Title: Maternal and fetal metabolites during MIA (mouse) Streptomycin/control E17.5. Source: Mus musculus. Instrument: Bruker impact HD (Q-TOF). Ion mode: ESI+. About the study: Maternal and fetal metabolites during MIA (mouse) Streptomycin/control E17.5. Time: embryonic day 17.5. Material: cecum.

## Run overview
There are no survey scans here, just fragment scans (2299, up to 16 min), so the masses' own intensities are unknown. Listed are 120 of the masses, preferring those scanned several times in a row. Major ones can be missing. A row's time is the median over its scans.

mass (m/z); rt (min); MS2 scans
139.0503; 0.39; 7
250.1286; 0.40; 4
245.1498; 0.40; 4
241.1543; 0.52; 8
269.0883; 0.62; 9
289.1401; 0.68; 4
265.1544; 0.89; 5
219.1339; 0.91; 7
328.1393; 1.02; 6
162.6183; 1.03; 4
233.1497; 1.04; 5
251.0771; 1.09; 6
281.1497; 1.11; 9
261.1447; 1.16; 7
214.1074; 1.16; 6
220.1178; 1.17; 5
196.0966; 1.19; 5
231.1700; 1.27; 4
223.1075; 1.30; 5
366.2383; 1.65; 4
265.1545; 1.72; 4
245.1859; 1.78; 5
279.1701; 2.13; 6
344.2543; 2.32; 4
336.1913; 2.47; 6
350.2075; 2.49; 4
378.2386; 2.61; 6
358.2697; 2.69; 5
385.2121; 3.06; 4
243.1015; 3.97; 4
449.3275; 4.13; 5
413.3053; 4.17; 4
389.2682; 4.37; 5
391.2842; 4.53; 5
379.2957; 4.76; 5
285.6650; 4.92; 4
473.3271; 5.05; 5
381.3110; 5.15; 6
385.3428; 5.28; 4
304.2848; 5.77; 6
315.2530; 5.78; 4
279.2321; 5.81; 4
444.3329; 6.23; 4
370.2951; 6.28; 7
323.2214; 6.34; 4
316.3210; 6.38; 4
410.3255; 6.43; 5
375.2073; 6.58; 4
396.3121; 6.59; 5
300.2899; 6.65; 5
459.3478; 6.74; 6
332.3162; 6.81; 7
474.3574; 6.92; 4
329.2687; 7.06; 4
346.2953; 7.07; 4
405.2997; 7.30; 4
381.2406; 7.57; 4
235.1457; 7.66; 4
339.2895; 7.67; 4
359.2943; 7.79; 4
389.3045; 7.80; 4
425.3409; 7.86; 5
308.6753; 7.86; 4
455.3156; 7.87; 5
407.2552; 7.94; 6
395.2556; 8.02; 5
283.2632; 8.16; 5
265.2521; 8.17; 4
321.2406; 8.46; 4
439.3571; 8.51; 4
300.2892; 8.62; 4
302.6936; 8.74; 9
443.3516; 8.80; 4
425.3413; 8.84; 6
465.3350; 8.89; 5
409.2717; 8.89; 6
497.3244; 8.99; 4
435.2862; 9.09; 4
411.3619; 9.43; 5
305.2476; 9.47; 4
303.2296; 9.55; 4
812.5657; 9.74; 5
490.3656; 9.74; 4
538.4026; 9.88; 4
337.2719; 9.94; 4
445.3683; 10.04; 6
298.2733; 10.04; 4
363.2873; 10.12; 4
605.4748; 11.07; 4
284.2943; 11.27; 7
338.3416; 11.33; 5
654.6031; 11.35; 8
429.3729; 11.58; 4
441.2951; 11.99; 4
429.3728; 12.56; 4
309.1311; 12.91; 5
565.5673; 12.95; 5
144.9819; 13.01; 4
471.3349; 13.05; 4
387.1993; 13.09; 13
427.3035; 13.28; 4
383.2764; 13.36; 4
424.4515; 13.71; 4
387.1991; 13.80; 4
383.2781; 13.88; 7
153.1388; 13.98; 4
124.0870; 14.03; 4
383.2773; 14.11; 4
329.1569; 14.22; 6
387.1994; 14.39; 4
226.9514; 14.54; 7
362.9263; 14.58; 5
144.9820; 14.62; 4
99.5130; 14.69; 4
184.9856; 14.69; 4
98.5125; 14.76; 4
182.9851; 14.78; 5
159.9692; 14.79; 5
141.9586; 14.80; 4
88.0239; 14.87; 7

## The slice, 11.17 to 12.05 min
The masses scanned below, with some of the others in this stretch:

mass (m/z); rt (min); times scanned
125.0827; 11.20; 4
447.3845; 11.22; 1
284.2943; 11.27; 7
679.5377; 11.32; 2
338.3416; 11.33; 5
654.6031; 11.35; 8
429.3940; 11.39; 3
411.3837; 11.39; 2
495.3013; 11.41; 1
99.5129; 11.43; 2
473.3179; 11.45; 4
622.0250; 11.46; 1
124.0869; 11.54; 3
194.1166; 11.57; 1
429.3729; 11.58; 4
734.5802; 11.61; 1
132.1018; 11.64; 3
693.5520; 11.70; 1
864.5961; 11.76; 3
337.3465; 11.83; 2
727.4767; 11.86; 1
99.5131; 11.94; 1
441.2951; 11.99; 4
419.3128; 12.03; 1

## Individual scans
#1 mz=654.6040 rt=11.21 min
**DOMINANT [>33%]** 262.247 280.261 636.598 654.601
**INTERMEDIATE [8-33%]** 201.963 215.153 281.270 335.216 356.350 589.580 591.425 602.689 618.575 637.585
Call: A weak lead: Cer 40:1;O4, C40H79NO5, [M+H]+.

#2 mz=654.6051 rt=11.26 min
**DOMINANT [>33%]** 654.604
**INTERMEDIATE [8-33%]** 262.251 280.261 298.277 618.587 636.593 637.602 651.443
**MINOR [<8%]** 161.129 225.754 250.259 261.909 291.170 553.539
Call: Composition C40H80NO5+; not identified further.

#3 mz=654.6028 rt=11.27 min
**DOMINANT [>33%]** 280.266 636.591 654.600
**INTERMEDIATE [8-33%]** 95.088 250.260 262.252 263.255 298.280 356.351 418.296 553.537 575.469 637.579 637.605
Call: A weak lead: Cer 40:1;O4, C40H79NO5, [M+H]+.

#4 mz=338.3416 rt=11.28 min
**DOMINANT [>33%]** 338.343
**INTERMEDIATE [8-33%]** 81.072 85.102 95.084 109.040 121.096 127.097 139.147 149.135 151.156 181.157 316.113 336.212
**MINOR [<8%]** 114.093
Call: Tentative composition C22H44NO+.

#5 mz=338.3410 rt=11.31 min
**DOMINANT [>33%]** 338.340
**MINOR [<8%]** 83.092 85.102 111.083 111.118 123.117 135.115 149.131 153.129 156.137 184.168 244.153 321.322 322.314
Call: Tentative composition C22H44NO+.

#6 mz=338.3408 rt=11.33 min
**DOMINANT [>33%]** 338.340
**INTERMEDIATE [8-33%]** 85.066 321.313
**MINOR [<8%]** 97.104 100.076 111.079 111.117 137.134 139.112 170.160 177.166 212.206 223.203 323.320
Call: Composition C22H44NO+; not identified further. A better scan would help confirm this.

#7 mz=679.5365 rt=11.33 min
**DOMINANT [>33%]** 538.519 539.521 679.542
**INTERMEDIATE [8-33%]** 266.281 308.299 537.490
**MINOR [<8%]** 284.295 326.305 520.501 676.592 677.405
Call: A weak lead: PE-Cer 34:0;O3, C36H75N2O7P, [M+H]+. Confidence 0.59.
Assigned peaks:
679.542: C36H76N2O7P+ (precursor)
538.519: C34H68NO3+
326.305: C20H40NO2+
284.295: C18H38NO+

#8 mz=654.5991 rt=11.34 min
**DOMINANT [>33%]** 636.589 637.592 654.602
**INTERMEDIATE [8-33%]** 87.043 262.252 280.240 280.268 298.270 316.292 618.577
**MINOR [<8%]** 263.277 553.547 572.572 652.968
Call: A weak lead: Cer 40:1;O4, C40H79NO5, [M+H]+. A better scan would help confirm this. Confidence 0.54.
Assigned peaks:
654.602: C40H80NO5+ (precursor)
636.589: C40H78NO4+
618.577: C40H76NO3+
572.572: C39H74NO+
262.252: C18H32N+
87.043: C4H7O2+

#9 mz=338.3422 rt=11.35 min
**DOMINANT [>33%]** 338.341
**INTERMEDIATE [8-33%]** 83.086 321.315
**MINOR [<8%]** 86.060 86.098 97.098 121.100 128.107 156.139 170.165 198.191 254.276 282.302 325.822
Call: Probably FA 22:1 amide, C22H43NO, as [M+H]+.

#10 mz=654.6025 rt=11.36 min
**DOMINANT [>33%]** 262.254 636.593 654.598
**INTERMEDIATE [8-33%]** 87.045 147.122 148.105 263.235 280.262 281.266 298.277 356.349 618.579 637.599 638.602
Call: Likely formula C40H79NO5 ([M+H]+, ion C40H80NO5+). Confidence 0.99.
Assigned peaks:
654.598: C40H80NO5+ (precursor)
636.593: C40H78NO4+
618.579: C40H76NO3+
280.262: C18H34NO+
262.254: C18H32N+
87.045: C4H7O2+

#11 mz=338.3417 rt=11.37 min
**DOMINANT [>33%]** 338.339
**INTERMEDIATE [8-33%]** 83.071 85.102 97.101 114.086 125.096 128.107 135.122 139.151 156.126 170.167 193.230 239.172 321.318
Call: Tentative composition C22H44NO+.

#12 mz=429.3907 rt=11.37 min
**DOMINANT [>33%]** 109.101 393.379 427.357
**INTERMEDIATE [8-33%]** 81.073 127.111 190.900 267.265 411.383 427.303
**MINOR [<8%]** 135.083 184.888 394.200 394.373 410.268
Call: Tentative composition C26H53O4+. A better scan would help confirm this. Confidence 0.80.
Assigned peaks:
411.383: C26H51O3+
127.111: C8H15O+
109.101: C8H13+

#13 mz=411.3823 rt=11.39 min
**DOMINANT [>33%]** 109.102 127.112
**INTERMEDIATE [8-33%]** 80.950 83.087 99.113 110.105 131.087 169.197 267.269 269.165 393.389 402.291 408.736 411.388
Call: Tentative composition C26H51O3+. A better scan would help confirm this. Confidence 0.78.
Assigned peaks:
411.388: C26H51O3+ (precursor)
267.269: C18H35O+
127.112: C8H15O+
109.102: C8H13+

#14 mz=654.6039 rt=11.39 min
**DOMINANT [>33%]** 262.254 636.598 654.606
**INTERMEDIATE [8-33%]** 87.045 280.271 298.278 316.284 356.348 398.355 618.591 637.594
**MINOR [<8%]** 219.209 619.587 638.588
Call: A weak lead: Cer 40:1;O4, C40H79NO5, [M+H]+.

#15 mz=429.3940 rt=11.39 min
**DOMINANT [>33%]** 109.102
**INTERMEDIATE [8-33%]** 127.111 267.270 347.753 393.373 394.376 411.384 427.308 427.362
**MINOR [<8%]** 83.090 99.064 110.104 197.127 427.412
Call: Tentative composition C26H53O4+. A better scan would help confirm this. Confidence 0.82.
Assigned peaks:
411.384: C26H51O3+
393.373: C26H49O2+
267.270: C18H35O+
127.111: C8H15O+
109.102: C8H13+

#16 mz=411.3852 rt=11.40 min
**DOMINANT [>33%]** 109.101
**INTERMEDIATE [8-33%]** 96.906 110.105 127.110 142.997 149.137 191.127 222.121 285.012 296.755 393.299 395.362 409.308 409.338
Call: Tentative composition C26H51O3+. A better scan would help confirm this. Some main peaks are unassigned, so the spectrum may be mixed.

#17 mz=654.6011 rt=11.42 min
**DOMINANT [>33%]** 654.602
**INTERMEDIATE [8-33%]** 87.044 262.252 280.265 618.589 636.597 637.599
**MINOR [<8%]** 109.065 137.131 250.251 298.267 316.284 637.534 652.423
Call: A weak lead: Cer 40:1;O4, C40H79NO5, [M+H]+. Confidence 0.58.
Assigned peaks:
654.602: C40H80NO5+ (precursor)
636.597: C40H78NO4+
316.284: C18H38NO3+
280.265: C18H34NO+
262.252: C18H32N+
250.251: C17H32N+
109.065: C7H9O+
87.044: C4H7O2+

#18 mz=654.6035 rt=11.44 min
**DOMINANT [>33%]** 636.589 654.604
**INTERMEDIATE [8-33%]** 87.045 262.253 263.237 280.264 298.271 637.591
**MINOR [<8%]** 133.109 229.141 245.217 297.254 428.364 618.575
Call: A weak lead: Cer 40:1;O4, C40H79NO5, [M+H]+.

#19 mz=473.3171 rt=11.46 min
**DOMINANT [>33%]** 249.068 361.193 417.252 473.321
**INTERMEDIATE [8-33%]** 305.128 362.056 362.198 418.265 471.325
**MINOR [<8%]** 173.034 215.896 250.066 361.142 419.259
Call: Likely formula C29H45O3P ([M+H]+, ion C29H46O3P+). Confidence 0.88.
Ranked candidates for C29H45O3P [M+H]+:
CC(C)(C)c1ccc(OP(C)(=O)Oc2ccc(C(C)(C)C)cc2C(C)(C)C)c(C(C)(C)C)c1 (0.25)
bis(2,4-ditert-butylphenyl) methyl phosphite, COP(Oc1ccc(C(C)(C)C)cc1C(C)(C)C)Oc1ccc(C(C)(C)C)cc1C(C)(C)C (0.14)
Cc1cc(C(C)(C)C)c(OP(O)Oc2ccc(C(C)(C)C)cc2C(C)(C)C)c(C(C)(C)C)c1 (0.11)
none of these (0.50)
Assigned peaks:
473.321: C29H46O3P+ (precursor)
417.252: C25H38O3P+
361.193: C21H30O3P+
305.128: C17H22O3P+
249.068: C13H14O3P+

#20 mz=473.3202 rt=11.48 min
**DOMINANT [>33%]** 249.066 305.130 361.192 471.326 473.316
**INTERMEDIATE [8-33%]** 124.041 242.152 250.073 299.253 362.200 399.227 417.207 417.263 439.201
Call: Composition C29H46O3P+; not identified further. A better scan would help confirm this.

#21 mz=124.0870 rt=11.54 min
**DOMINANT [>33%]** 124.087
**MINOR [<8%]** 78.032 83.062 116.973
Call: Composition C6H10N3+; not identified further. A better scan would help confirm this.

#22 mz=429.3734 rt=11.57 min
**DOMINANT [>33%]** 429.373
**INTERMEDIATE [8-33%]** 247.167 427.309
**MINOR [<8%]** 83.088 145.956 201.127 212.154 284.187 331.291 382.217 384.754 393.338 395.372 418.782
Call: Tentative composition C29H49O2+.

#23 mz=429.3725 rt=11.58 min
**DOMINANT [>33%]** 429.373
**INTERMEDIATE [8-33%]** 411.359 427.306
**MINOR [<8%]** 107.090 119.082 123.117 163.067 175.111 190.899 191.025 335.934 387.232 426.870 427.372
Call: Tentative composition C29H49O2+.

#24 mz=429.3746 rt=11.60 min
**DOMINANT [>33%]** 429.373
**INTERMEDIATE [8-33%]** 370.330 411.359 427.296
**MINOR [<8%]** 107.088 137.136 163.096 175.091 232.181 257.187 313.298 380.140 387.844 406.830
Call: Tentative composition C29H49O2+.

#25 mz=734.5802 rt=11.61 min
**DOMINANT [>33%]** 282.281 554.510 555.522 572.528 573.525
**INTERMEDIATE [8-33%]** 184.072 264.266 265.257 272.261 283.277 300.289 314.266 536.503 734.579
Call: Likely formula C40H79NO10 ([M+H]+, ion C40H80NO10+). Confidence 0.99.
Assigned peaks:
734.579: C40H80NO10+ (precursor)
573.525: C38H69O3+
572.528: C34H70NO5+
536.503: C34H66NO3+
300.289: C18H38NO2+
282.281: C18H36NO+
272.261: C16H34NO2+

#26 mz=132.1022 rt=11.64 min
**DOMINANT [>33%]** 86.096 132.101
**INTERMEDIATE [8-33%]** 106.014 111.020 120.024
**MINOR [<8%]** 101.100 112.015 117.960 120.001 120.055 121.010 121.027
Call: Tentatively Leucine, CC(C)CC(N)C(=O)O or a related isomer (C6H13NO2, [M+H]+).

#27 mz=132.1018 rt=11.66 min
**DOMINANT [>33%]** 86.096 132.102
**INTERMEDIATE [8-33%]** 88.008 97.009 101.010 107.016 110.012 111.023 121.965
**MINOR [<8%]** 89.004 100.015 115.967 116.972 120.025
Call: Likely formula C6H13NO2 ([M+H]+, ion C6H14NO2+).

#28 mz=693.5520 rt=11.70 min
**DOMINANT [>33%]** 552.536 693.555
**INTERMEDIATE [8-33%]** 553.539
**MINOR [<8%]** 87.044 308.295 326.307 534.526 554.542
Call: Lipid PE-Cer 35:0;O3 (C37H77N2O7P, [M+H]+); chains and positions are not fixed. Confidence 0.91.
Assigned peaks:
693.555: C37H78N2O7P+ (precursor)
552.536: C35H70NO3+
534.526: C35H68NO2+
326.307: C20H40NO2+
308.295: C20H38NO+
87.044: C4H7O2+

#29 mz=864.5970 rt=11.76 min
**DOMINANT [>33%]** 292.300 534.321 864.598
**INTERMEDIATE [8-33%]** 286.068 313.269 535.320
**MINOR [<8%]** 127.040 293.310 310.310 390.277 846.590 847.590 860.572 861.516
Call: Neutral losses: H2O to 846.590. Formula: undetermined. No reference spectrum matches.

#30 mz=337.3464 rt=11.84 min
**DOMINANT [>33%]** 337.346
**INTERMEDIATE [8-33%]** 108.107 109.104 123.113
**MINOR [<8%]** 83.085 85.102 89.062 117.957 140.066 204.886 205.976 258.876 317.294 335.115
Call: Tentative composition C23H45O+. This ion alone may not settle the call.

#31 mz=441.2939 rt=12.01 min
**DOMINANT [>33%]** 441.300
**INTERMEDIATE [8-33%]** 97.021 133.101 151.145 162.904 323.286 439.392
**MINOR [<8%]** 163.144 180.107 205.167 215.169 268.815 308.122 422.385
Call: Fragments with one fitting formula: 163.144 C7H19N2O2+, 133.101 C10H13+. Formula: undetermined. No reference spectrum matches.

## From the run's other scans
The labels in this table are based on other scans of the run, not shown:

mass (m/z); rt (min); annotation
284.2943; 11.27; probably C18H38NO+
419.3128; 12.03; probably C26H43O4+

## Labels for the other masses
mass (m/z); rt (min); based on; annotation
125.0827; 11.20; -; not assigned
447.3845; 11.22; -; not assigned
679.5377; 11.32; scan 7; tentatively PE-Cer 34:0;O3, C36H75N2O7P [M+H]+
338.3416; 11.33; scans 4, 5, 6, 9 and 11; likely FA 22:1 amide, C22H43NO [M+H]+, usually a lab contaminant
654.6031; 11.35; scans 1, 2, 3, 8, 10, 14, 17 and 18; tentatively Cer 40:1;O4, C40H79NO5 [M+H]+
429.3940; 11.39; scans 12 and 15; tentatively C26H53O4+
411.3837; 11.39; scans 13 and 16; tentatively C26H51O3+
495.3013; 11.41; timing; probably [M+Na]+ of the molecule that gives 473.3179 (C29H45O3P)
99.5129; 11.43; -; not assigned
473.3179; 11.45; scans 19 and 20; probably C29H45O3P [M+H]+
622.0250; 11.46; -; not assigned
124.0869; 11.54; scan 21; probably C6H10N3+
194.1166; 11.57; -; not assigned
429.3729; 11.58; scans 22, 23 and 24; tentatively C29H49O2+
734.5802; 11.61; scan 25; probably C40H79NO10 [M+H]+
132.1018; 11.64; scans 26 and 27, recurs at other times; tentatively Leucine or an isomer, C6H13NO2 [M+H]+ (perhaps background, or a peak's tail)
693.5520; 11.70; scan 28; PE-Cer 35:0;O3, C37H77N2O7P [M+H]+
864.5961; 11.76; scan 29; not assigned
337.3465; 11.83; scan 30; tentatively C23H45O+
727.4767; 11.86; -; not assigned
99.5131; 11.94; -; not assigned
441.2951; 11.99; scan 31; not assigned

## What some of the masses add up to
- At 11.45 min, 2 masses probably come from one molecule, C29H45O3P: 473.3179 [M+H]+ and 495.3013 [M+Na]+.